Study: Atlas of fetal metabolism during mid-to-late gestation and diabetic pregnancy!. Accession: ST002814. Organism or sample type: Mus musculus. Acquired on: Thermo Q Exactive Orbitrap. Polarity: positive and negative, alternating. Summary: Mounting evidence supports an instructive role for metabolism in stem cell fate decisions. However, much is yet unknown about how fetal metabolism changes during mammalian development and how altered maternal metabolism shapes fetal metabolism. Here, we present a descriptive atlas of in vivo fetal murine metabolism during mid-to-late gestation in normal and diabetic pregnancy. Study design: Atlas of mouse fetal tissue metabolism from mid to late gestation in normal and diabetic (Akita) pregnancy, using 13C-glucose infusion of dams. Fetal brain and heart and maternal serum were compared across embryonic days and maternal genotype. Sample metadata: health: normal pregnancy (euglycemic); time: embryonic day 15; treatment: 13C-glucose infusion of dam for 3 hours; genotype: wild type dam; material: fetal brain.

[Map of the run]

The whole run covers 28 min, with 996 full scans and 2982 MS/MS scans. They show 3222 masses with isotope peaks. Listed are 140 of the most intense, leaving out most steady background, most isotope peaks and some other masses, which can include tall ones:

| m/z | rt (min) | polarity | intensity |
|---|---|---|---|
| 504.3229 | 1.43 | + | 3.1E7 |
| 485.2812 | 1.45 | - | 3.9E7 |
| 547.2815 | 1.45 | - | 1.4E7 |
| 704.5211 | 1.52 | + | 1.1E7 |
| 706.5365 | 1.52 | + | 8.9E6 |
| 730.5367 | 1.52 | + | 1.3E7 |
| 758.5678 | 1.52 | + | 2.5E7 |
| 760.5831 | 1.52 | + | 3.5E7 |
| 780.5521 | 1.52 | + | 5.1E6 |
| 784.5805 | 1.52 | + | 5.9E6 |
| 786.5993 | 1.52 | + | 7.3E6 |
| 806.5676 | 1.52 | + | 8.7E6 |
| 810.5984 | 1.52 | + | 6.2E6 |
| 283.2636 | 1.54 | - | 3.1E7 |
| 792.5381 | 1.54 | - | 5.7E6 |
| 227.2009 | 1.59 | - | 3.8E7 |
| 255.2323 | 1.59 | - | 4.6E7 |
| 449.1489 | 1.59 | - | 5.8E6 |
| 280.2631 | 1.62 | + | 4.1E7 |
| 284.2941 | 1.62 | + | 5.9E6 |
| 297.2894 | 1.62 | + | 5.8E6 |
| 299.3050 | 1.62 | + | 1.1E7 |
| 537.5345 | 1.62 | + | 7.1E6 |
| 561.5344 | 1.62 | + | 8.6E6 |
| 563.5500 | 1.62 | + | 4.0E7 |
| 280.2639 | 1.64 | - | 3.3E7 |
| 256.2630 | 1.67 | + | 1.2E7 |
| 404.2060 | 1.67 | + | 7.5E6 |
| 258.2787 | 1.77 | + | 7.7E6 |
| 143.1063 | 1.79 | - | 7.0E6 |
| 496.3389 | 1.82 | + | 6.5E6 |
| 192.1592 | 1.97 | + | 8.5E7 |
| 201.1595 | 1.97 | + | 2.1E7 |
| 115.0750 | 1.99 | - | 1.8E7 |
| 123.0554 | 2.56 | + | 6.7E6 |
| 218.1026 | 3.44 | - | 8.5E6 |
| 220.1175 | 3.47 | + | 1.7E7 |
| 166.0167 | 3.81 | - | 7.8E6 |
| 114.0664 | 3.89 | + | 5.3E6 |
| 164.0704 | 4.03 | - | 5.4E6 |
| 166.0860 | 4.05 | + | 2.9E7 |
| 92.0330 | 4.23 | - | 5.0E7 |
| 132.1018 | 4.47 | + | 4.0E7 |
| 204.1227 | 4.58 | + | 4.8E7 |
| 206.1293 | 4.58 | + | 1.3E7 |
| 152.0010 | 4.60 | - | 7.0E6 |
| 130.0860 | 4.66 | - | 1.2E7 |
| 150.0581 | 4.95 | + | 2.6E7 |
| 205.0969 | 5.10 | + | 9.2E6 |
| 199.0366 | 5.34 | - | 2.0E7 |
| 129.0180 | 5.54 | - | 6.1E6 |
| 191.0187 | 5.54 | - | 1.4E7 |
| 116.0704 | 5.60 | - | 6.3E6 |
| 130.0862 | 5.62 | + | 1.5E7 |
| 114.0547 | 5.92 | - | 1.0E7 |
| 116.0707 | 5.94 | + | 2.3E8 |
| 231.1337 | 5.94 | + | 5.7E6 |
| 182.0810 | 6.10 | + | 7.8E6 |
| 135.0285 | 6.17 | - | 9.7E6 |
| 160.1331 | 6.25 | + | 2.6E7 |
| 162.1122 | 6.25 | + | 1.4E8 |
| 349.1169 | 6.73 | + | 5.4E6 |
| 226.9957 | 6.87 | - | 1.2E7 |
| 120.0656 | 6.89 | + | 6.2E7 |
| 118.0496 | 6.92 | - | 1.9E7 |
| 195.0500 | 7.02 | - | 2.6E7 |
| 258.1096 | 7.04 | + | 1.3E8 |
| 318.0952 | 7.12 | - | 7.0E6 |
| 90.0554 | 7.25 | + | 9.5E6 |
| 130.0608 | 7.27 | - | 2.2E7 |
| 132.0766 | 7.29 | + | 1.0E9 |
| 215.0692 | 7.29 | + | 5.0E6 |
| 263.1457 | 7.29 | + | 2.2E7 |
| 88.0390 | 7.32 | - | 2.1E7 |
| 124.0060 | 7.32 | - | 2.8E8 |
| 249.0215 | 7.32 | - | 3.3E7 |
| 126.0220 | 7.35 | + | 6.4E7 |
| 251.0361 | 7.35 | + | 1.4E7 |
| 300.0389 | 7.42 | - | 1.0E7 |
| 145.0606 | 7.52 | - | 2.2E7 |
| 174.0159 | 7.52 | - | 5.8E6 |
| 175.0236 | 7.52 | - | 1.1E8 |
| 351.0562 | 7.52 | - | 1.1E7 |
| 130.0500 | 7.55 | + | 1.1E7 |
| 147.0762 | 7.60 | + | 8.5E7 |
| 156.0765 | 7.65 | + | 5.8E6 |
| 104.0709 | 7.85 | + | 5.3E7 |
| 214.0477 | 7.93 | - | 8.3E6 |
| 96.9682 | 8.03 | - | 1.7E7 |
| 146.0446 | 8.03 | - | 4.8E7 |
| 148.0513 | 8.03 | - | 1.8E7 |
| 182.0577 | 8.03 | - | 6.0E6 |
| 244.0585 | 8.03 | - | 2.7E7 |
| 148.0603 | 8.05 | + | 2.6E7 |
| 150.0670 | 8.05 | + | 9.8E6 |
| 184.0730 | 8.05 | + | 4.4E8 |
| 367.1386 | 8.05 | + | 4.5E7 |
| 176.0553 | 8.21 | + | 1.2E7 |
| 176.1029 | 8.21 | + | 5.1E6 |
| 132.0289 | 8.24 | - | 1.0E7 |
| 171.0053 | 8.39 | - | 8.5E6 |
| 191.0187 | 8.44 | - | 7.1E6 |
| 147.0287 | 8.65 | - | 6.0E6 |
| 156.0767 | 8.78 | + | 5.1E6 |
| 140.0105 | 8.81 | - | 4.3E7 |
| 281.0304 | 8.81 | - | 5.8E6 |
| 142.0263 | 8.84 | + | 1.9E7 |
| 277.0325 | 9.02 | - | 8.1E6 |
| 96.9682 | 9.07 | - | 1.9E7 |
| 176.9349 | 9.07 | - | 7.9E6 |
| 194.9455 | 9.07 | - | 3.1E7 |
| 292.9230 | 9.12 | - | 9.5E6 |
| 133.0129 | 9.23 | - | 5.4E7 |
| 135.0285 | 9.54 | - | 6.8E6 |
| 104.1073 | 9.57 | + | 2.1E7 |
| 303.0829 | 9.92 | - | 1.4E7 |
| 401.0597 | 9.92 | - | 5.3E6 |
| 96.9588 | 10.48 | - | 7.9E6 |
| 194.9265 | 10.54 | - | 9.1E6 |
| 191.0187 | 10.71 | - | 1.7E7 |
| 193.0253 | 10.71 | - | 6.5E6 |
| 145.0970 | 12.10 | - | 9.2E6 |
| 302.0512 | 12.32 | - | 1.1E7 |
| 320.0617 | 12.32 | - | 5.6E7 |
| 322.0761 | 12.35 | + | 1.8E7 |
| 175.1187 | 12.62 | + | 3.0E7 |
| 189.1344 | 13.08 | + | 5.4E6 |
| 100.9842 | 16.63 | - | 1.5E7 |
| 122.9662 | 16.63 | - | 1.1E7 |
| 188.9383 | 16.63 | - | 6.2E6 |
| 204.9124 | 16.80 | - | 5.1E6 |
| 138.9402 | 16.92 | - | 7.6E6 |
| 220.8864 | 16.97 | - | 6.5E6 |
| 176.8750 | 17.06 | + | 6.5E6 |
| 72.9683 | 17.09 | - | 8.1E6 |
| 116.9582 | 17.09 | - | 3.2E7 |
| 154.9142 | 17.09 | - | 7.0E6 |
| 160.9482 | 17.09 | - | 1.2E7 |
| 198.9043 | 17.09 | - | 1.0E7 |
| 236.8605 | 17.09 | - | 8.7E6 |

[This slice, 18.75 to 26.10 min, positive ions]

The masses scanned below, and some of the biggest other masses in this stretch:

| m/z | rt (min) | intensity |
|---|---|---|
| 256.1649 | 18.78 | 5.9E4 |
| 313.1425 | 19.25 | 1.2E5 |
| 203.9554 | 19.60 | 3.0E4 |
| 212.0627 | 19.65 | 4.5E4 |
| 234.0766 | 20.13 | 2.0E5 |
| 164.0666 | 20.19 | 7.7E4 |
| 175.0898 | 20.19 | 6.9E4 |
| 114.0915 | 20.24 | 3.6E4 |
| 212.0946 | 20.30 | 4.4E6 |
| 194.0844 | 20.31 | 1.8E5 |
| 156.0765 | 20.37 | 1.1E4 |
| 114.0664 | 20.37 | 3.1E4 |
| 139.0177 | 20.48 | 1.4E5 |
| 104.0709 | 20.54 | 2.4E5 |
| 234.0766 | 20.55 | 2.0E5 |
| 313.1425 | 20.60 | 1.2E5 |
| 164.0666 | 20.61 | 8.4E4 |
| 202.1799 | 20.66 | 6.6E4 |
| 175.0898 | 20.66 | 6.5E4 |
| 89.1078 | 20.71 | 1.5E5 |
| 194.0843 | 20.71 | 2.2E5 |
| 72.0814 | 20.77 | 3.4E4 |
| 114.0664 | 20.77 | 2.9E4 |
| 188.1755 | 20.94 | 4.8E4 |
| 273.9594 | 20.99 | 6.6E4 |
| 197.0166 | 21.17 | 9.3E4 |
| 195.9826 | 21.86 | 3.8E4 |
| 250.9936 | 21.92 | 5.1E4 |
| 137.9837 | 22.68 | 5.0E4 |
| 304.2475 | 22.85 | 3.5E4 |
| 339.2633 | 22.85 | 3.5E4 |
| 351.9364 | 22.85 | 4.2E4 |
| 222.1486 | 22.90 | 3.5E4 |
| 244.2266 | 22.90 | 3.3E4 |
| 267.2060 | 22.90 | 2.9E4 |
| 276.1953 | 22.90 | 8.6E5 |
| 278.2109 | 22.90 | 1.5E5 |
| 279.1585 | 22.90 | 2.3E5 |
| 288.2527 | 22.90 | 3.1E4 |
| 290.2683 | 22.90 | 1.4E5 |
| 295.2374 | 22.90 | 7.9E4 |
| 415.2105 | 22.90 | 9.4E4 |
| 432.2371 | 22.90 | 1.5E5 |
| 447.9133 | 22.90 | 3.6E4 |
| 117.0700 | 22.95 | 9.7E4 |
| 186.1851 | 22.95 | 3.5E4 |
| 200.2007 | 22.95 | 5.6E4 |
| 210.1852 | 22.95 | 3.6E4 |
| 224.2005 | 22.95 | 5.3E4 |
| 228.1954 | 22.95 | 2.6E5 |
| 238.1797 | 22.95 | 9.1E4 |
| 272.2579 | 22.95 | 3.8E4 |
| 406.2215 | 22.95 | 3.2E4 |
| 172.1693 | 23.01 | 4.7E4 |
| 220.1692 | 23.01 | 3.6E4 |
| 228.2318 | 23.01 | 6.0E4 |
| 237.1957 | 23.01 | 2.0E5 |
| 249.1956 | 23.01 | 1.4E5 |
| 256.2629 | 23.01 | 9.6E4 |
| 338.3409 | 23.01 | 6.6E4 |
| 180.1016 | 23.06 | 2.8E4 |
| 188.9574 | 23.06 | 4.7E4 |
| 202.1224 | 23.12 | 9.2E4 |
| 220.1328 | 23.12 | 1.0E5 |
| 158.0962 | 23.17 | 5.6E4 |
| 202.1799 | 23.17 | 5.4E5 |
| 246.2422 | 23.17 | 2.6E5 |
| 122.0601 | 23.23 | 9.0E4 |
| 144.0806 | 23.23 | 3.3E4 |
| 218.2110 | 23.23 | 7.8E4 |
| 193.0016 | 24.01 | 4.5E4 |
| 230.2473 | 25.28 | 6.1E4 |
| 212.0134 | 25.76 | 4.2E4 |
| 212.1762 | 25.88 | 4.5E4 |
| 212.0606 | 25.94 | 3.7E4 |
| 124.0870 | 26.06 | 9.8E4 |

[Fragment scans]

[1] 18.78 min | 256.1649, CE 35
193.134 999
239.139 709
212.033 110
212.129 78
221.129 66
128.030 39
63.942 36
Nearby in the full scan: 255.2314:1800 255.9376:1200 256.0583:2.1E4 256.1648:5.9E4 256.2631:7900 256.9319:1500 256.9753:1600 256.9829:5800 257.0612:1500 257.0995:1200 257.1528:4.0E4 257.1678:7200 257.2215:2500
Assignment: Ion C12H22N3O3+, likely [M+NH4]+ of C12H18N2O3; structure open. (p = 0.94).
Peaks:
  193.134 = C11H17N2O+ (CH5NO2 lost)
  212.129 = C11H18NO3+ (CH4N2 lost)
  221.129 = C12H17N2O2+ (H2O + NH3 lost)
  239.139 = C12H19N2O3+ (NH3 lost)

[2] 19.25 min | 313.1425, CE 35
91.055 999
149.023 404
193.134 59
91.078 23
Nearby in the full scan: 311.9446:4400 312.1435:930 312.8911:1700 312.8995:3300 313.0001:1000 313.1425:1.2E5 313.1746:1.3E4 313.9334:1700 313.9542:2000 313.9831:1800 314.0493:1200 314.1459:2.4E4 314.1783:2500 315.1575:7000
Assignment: The ion is C19H21O4+. (p = 1.00).
Peaks:
  91.055 = C7H7+
  149.023 = C8H5O3+

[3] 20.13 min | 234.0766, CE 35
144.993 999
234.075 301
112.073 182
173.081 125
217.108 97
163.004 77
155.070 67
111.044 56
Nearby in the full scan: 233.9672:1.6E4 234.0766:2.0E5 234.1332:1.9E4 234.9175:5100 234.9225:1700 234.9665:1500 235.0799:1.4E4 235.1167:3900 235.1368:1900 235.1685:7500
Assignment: [M+Na]+ of C7H17NO4S; best candidate, uncertain: C[N+](C)(CCO)CCCS(=O)(=O)[O-]. (p = 0.59). Likely class: Organic sulfonic acids and derivatives.
Chance of each structure for C7H17NO4S [M+Na]+:
  0.59 C[N+](C)(CCO)CCCS(=O)(=O)[O-]
  0.41 something else
Peaks:
  111.044 = C6H7O2+
  112.073 = C4H11NNaO+
  144.993 = C3H6NaO3S+ (C4H11NO lost)
  163.004 = C3H8NaO4S+ (C4H9N lost)
  234.075 = precursor

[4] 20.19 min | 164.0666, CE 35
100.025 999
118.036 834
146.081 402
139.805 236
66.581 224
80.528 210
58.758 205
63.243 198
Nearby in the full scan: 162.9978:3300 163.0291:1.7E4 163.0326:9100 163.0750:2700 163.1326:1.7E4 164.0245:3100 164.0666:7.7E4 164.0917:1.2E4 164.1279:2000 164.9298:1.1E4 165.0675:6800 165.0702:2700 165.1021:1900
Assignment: Likely magnesium adduct ion: MgC6H10N3O+. (p = 0.65)

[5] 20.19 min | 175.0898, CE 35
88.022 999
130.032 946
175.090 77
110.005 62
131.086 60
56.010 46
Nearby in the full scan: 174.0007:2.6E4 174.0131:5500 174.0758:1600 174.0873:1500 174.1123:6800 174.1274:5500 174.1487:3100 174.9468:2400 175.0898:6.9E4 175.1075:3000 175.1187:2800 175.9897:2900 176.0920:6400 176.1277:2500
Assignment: Ion formula probably C7H15N2OS+. (p = 0.69).
Peaks:
  88.022 = C3H6NS+ (C4H9NO lost)
  130.032 = C5H8NOS+ (C2H7N lost)
  175.090 = precursor

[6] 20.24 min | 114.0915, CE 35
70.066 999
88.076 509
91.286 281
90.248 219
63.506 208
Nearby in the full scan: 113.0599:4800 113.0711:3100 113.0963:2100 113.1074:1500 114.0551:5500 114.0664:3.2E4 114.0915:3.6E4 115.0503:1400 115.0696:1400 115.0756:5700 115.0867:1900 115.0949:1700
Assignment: Ion C6H12NO+, likely [M+H]+ of C6H11NO; structure open. (p = 0.86) The spectrum may be mixed.
Chance of each structure for C6H13NO2 [M+H-H2O]+:
  0.16 4-(2-Hydroxyethyl)morpholine, OCCN1CCOCC1
  0.84 something else
Peaks:
  70.066 = C4H8N+ (C2H4O lost)
  88.076 = C4H10NO+ (C2H2 lost)

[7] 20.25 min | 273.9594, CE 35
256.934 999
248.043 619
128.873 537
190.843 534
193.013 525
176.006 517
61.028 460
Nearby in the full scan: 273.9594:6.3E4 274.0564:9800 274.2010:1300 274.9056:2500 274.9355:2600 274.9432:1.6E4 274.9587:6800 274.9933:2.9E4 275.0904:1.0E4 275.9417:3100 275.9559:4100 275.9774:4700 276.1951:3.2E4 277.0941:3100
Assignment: Ion formula probably C5H6ClN5NaOS2+. A better scan would help confirm this.

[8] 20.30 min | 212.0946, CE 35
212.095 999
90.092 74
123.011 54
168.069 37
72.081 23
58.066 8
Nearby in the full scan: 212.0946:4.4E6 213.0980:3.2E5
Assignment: The ion is C7H18NO4S+. (p = 1.00).
Peaks:
  58.066 = C3H8N+
  72.081 = C4H10N+
  90.092 = C4H12NO+
  123.011 = C3H7O3S+ (C4H11NO lost)
  168.069 = C5H14NO3S+ (C2H4O lost)
  212.095 = precursor

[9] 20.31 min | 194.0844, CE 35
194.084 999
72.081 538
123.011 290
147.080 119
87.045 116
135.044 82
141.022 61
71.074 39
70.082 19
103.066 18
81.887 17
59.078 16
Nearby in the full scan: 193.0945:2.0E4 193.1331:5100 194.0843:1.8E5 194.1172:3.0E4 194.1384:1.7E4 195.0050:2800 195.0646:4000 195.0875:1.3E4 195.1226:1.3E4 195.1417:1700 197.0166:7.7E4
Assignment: Ion formula probably C7H16NO3S+. (p = 0.77).
Peaks:
  72.081 = C4H10N+
  87.045 = C4H7O2+
  123.011 = C3H7O3S+ (C4H9N lost)
  194.084 = precursor

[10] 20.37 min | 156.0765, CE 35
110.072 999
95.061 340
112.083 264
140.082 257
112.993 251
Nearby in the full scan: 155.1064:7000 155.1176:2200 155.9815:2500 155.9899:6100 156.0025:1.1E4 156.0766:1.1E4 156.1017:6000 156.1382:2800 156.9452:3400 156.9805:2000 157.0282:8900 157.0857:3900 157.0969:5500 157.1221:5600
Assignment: Ion C6H10N3O2+, likely [M+H]+ of C6H9N3O2; structure open. (p = 0.77) The spectrum may be mixed.
Chance of each structure for C6H9N3O2 [M+H]+:
  0.32 histidine, NC(Cc1c[nH]cn1)C(=O)O
  0.04 2-(1H-imidazol-5-yl)-2-(methylamino)acetic acid, CNC(C(=O)O)c1cnc[nH]1
  0.64 something else
Peaks:
  95.061 = C5H7N2+ (CH3NO2 lost)
  110.072 = C5H8N3+ (CH2O2 lost)

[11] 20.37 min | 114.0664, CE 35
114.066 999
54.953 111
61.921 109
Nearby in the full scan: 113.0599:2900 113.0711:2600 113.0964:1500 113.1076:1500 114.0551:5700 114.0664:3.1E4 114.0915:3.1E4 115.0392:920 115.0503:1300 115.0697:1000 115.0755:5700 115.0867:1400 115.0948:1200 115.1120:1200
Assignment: Ion formula probably C4H8N3O+. A better scan would help confirm this. The spectrum may be mixed.

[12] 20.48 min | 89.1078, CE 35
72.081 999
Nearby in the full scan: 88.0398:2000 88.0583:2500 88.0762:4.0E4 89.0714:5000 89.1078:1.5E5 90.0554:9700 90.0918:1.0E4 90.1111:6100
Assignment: Likely Putrescine, NCCCCN (C4H12N2, [M+H]+). (p = 0.90).
Chance of each structure for C4H12N2 [M+H]+:
  0.90 Putrescine, NCCCCN
  0.10 something else
Peaks:
  72.081 = C4H10N+ (NH3 lost)

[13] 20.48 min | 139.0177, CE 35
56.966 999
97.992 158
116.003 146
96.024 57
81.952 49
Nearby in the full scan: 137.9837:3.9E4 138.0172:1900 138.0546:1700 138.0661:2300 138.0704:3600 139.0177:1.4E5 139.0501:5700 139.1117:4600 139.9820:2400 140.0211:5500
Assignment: Likely calcium adduct ion: CaC4H7N2O+. A better scan would help confirm this. (p = 0.90)

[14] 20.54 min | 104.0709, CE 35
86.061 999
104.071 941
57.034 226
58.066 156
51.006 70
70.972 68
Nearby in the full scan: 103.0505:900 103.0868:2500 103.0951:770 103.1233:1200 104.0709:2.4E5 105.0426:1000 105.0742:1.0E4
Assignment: [M+H]+ of C4H9NO2; best candidate, uncertain: 3-aminoisobutanoic acid, CC(CN)C(=O)O. (p = 0.62).
Chance of each structure for C4H9NO2 [M+H]+:
  0.62 3-aminoisobutanoic acid, CC(CN)C(=O)O
  0.38 something else
Peaks:
  57.034 = C3H5O+ (CH5NO lost)
  58.066 = C3H8N+ (CH2O2 lost)
  86.061 = C4H8NO+ (H2O lost)
  104.071 = precursor

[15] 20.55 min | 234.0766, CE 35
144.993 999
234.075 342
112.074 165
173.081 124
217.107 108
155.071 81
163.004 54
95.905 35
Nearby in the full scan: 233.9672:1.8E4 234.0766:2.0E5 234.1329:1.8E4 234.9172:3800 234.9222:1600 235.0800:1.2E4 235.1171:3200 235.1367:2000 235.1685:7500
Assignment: [M+Na]+ of C7H17NO4S; best candidate, uncertain: C[N+](C)(CCO)CCCS(=O)(=O)[O-]. (p = 0.59).
Chance of each structure for C7H17NO4S [M+Na]+:
  0.59 C[N+](C)(CCO)CCCS(=O)(=O)[O-]
  0.41 something else
Peaks:
  112.074 = C4H11NNaO+
  144.993 = C3H6NaO3S+ (C4H11NO lost)
  163.004 = C3H8NaO4S+ (C4H9N lost)
  234.075 = precursor

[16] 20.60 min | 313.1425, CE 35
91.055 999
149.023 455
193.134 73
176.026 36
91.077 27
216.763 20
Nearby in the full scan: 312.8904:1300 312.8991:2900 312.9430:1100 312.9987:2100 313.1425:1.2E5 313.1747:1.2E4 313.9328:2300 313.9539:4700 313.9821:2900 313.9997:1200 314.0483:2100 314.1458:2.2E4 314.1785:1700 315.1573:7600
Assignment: Likely Benzyl butyl phthalate, CCCCOC(=O)c1ccccc1C(=O)OCc1ccccc1 or a close isomer (C19H20O4, [M+H]+). (p = 0.86). Likely class: Benzene and substituted derivatives.
Peaks:
  91.055 = C7H7+
  149.023 = C8H5O3+

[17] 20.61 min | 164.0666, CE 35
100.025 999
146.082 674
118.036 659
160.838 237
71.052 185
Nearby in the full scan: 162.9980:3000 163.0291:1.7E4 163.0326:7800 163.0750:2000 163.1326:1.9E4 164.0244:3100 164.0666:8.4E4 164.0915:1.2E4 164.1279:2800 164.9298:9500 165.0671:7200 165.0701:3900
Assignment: Likely magnesium adduct ion: MgC6H10N3O+. A better scan would help confirm this. (p = 0.88)

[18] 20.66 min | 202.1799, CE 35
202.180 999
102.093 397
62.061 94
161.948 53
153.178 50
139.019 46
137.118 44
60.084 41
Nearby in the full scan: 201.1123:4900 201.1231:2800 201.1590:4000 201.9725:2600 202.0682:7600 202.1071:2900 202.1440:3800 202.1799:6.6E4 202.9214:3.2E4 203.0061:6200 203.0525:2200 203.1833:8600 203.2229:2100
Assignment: Ion formula probably C11H24NO2+.

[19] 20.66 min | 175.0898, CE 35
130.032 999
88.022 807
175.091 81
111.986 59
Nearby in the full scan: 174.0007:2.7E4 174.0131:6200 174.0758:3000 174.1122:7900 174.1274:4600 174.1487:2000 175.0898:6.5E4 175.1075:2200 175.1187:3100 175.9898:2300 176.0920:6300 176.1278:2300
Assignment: Ion formula probably C7H15N2OS+. (p = 0.64).
Chance of each structure for C7H14N2OS [M+H]+:
  0.36 N,N-dimethylmorpholine-4-carbothioamide, CN(C)C(=S)N1CCOCC1
  0.64 something else
Peaks:
  88.022 = C3H6NS+ (C4H9NO lost)
  130.032 = C5H8NOS+ (C2H7N lost)
  175.091 = precursor

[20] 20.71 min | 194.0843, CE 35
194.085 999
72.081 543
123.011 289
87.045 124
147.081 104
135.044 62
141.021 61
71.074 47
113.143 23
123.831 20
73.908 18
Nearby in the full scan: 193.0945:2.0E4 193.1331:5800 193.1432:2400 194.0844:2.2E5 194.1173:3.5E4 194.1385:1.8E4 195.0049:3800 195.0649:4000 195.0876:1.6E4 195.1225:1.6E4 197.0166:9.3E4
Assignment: Ion C7H16NO3S+, likely [M+H-H2O]+ of C7H17NO4S; structure open. A better scan would help confirm this. (p = 0.71).
Chance of each structure for C7H17NO4S [M+H-H2O]+:
  0.32 3-[2-hydroxypropyl(methyl)amino]propane-1-sulfonic acid, CC(O)CN(C)CCCS(=O)(=O)O
  0.68 something else
Peaks:
  72.081 = C4H10N+
  87.045 = C4H7O2+
  123.011 = C3H7O3S+ (C4H9N lost)
  194.085 = precursor

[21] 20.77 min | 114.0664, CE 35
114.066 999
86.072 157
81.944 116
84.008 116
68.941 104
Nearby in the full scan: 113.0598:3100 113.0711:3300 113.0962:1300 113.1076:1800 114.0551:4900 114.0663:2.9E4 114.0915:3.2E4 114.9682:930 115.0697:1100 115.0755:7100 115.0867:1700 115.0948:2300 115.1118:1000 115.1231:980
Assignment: Ion formula probably C4H8N3O+. The spectrum may be mixed.

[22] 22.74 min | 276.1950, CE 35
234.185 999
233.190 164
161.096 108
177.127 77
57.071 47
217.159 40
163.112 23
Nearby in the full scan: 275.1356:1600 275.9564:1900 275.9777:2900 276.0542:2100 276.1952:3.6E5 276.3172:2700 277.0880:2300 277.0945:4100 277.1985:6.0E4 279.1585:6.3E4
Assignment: The ion is C17H26NO2+. (p = 0.99).
Peaks:
  57.071 = C4H9+
  161.096 = C11H13O+
  177.127 = C12H17O+ (C5H9NO lost)
  217.159 = C15H21O+ (C2H5NO lost)
  233.190 = C16H25O+ (HNCO lost)
  234.185 = C15H24NO+ (C2H2O lost)

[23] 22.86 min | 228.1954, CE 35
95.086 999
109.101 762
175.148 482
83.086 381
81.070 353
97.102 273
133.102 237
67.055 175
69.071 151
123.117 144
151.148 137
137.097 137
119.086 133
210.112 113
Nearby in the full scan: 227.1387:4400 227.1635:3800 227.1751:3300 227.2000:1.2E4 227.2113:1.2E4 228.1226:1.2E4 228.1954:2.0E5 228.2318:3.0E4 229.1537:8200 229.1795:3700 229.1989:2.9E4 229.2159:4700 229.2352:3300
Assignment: The ion is C13H26NO2+. (p = 1.00).
Peaks:
  67.055 = C5H7+
  69.071 = C5H9+
  81.070 = C6H9+
  83.086 = C6H11+
  95.086 = C7H11+
  97.102 = C7H13+
  109.101 = C8H13+
  119.086 = C9H11+
  123.117 = C9H15+
  133.102 = C10H13+
  151.148 = C11H19+ (C2H7NO2 lost)
  175.148 = C13H19+ (2 H2O + NH3 lost)

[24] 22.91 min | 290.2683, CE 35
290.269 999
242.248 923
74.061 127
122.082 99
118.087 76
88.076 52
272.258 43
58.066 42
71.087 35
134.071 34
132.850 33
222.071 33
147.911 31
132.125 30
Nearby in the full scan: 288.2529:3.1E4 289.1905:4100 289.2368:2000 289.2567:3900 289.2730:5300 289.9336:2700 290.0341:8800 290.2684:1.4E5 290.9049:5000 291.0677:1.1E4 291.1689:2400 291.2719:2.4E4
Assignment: The ion is C16H36NO3+. (p = 0.99).
Peaks:
  58.066 = C3H8N+
  74.061 = C3H8NO+
  88.076 = C4H10NO+
  118.087 = C5H12NO2+
  122.082 = C4H12NO3+
  242.248 = C15H32NO+ (CH4O2 lost)
  272.258 = C16H34NO2+ (H2O lost)
  290.269 = precursor

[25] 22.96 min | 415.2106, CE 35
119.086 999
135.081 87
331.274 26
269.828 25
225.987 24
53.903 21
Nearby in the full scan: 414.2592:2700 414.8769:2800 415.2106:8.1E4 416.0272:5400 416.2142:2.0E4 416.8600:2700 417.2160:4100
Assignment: Ion formula probably C24H31O6+. (p = 0.72).
Chance of each structure:
  0.22 Dimethyldibenzylidene sorbitol, Cc1ccc(C2OC3COC(c4ccc(C)c(C)c4)OC3C(C(O)CO)O2)cc1C as [M+H]+
  0.18 CCc1ccc(C2OC3COC(c4ccc(CC)cc4)OC3C(C(O)CO)O2)cc1 as [M+H]+
  0.11 Schizandrin, COc1cc2c(c(OC)c1OC)-c1c(cc(OC)c(OC)c1OC)CC(C)(O)C(C)C2 as [M+H-H2O]+
  0.49 something else
Peaks:
  119.086 = C9H11+
  135.081 = C9H11O+

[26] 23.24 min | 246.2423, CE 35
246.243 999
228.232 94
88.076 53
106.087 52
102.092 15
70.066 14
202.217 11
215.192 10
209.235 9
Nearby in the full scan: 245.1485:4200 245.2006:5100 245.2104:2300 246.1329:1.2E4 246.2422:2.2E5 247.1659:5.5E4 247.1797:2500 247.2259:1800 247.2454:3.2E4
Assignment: The ion is C14H32NO2+. (p = 1.00).
Peaks:
  202.217 = C12H28NO+ (C2H4O lost)
  228.232 = C14H30NO+ (H2O lost)
  246.243 = precursor

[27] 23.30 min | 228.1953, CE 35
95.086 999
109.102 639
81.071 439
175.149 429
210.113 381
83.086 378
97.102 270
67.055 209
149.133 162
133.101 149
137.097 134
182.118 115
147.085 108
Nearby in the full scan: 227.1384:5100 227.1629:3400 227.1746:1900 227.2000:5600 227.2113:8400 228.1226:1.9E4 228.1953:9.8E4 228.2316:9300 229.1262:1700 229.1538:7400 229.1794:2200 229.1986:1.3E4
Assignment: The ion is C13H26NO2+. (p = 1.00).
Peaks:
  67.055 = C5H7+
  81.071 = C6H9+
  83.086 = C6H11+
  95.086 = C7H11+
  97.102 = C7H13+
  109.102 = C8H13+
  133.101 = C10H13+
  149.133 = C11H17+
  175.149 = C13H19+ (2 H2O + NH3 lost)

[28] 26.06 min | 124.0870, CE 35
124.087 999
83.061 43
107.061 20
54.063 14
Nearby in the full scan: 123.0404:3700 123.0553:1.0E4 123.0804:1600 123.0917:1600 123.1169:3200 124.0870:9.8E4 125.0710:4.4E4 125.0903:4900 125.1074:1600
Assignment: The ion is C6H10N3+. (p = 1.00).
Peaks:
  83.061 = C4H7N2+ (C2H3N lost)
  107.061 = C6H7N2+ (NH3 lost)
  124.087 = precursor

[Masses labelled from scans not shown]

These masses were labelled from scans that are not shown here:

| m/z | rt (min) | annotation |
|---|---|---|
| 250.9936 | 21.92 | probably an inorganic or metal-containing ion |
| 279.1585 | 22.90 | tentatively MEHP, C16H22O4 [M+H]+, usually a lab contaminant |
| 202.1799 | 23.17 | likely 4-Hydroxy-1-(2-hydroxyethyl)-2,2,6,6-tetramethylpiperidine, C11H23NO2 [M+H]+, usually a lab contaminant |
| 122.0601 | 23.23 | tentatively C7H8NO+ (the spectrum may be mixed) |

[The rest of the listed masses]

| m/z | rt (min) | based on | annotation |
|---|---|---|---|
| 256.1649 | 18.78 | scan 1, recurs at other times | probably C12H18N2O3 [M+NH4]+ (perhaps background, or a peak's tail) |
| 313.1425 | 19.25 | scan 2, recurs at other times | C19H21O4+ (perhaps background, or a peak's tail) |
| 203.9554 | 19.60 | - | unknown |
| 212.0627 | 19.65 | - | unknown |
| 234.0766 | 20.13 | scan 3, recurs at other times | tentatively C[N+](C)(CCO)CCCS(=O)(=O)[O-], C7H17NO4S [M+Na]+, usually a lab contaminant (perhaps background, or a peak's tail) |
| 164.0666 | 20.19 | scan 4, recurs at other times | probably a magnesium adduct ion (perhaps background, or a peak's tail) |
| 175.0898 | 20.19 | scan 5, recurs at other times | tentatively C7H15N2OS+ (perhaps background, or a peak's tail) |
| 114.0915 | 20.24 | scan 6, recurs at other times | probably C6H11NO [M+H]+ (the spectrum may be mixed) (perhaps background, or a peak's tail) |
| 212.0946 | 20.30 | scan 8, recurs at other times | C7H18NO4S+ (perhaps background, or a peak's tail) |
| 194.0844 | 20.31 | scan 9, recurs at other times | tentatively C7H16NO3S+ (perhaps background, or a peak's tail) |
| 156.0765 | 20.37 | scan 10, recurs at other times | probably C6H9N3O2 [M+H]+ (the spectrum may be mixed) (perhaps background, or a peak's tail) |
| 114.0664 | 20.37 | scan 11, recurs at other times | tentatively C4H8N3O+ (the spectrum may be mixed) (perhaps background, or a peak's tail) |
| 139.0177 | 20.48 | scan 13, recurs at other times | probably a calcium adduct ion (perhaps background, or a peak's tail) |
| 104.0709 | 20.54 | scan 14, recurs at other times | tentatively 3-aminoisobutanoic acid, C4H9NO2 [M+H]+ (perhaps background, or a peak's tail) |
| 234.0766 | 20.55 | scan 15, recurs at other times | tentatively C[N+](C)(CCO)CCCS(=O)(=O)[O-], C7H17NO4S [M+Na]+, usually a lab contaminant (perhaps background, or a peak's tail) |
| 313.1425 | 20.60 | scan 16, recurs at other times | likely Benzyl butyl phthalate or an isomer, C19H20O4 [M+H]+, usually a lab contaminant (perhaps background, or a peak's tail) |
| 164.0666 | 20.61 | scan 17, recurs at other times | probably a magnesium adduct ion (perhaps background, or a peak's tail) |
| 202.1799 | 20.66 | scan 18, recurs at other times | tentatively C11H24NO2+ (perhaps background, or a peak's tail) |
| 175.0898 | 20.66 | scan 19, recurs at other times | tentatively C7H15N2OS+ (perhaps background, or a peak's tail) |
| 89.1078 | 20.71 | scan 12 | likely Putrescine, C4H12N2 [M+H]+ |
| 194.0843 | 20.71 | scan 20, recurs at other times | probably C7H17NO4S [M+H-H2O]+ (perhaps background, or a peak's tail) |
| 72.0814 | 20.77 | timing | probably [M+H-NH3]+ of the molecule that gives 89.1078 (likely Putrescine) |
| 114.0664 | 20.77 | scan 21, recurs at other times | tentatively C4H8N3O+ (the spectrum may be mixed) (perhaps background, or a peak's tail) |
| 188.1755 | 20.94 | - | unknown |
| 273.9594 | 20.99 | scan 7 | tentatively C5H6ClN5NaOS2+ |
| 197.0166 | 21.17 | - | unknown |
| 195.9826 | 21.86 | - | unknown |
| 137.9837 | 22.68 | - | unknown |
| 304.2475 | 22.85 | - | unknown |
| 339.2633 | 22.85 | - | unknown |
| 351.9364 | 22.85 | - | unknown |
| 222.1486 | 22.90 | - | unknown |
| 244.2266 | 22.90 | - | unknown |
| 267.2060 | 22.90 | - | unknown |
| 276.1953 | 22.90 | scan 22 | C17H26NO2+ |
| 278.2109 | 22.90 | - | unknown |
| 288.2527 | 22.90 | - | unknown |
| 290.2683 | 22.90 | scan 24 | C16H36NO3+ |
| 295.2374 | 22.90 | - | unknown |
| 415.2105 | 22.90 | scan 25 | tentatively C24H31O6+ |
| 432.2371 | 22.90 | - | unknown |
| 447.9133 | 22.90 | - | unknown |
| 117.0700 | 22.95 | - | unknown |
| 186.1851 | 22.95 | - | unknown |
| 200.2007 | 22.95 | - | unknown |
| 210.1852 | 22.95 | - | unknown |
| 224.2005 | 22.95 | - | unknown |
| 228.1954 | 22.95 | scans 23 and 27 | C13H26NO2+ |
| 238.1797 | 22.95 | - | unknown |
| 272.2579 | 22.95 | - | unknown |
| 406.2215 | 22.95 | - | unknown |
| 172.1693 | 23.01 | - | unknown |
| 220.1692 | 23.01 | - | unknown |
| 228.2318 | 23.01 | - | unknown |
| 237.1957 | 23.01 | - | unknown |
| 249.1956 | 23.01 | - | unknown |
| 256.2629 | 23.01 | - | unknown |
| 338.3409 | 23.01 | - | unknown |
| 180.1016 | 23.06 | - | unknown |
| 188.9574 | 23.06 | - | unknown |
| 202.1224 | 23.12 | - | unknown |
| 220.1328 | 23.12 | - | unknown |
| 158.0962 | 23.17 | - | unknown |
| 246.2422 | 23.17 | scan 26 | C14H32NO2+ |
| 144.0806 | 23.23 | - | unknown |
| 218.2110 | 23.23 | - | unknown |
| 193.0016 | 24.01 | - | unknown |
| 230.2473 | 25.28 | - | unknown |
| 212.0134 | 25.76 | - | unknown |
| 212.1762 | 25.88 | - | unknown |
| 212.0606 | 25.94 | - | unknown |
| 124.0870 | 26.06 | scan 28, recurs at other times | C6H10N3+ (perhaps background, or a peak's tail) |

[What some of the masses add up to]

- At 20.71 min, 2 masses probably come from one molecule, likely Putrescine (C4H12N2): 89.1078 [M+H]+ and 72.0814 [M+H-NH3]+.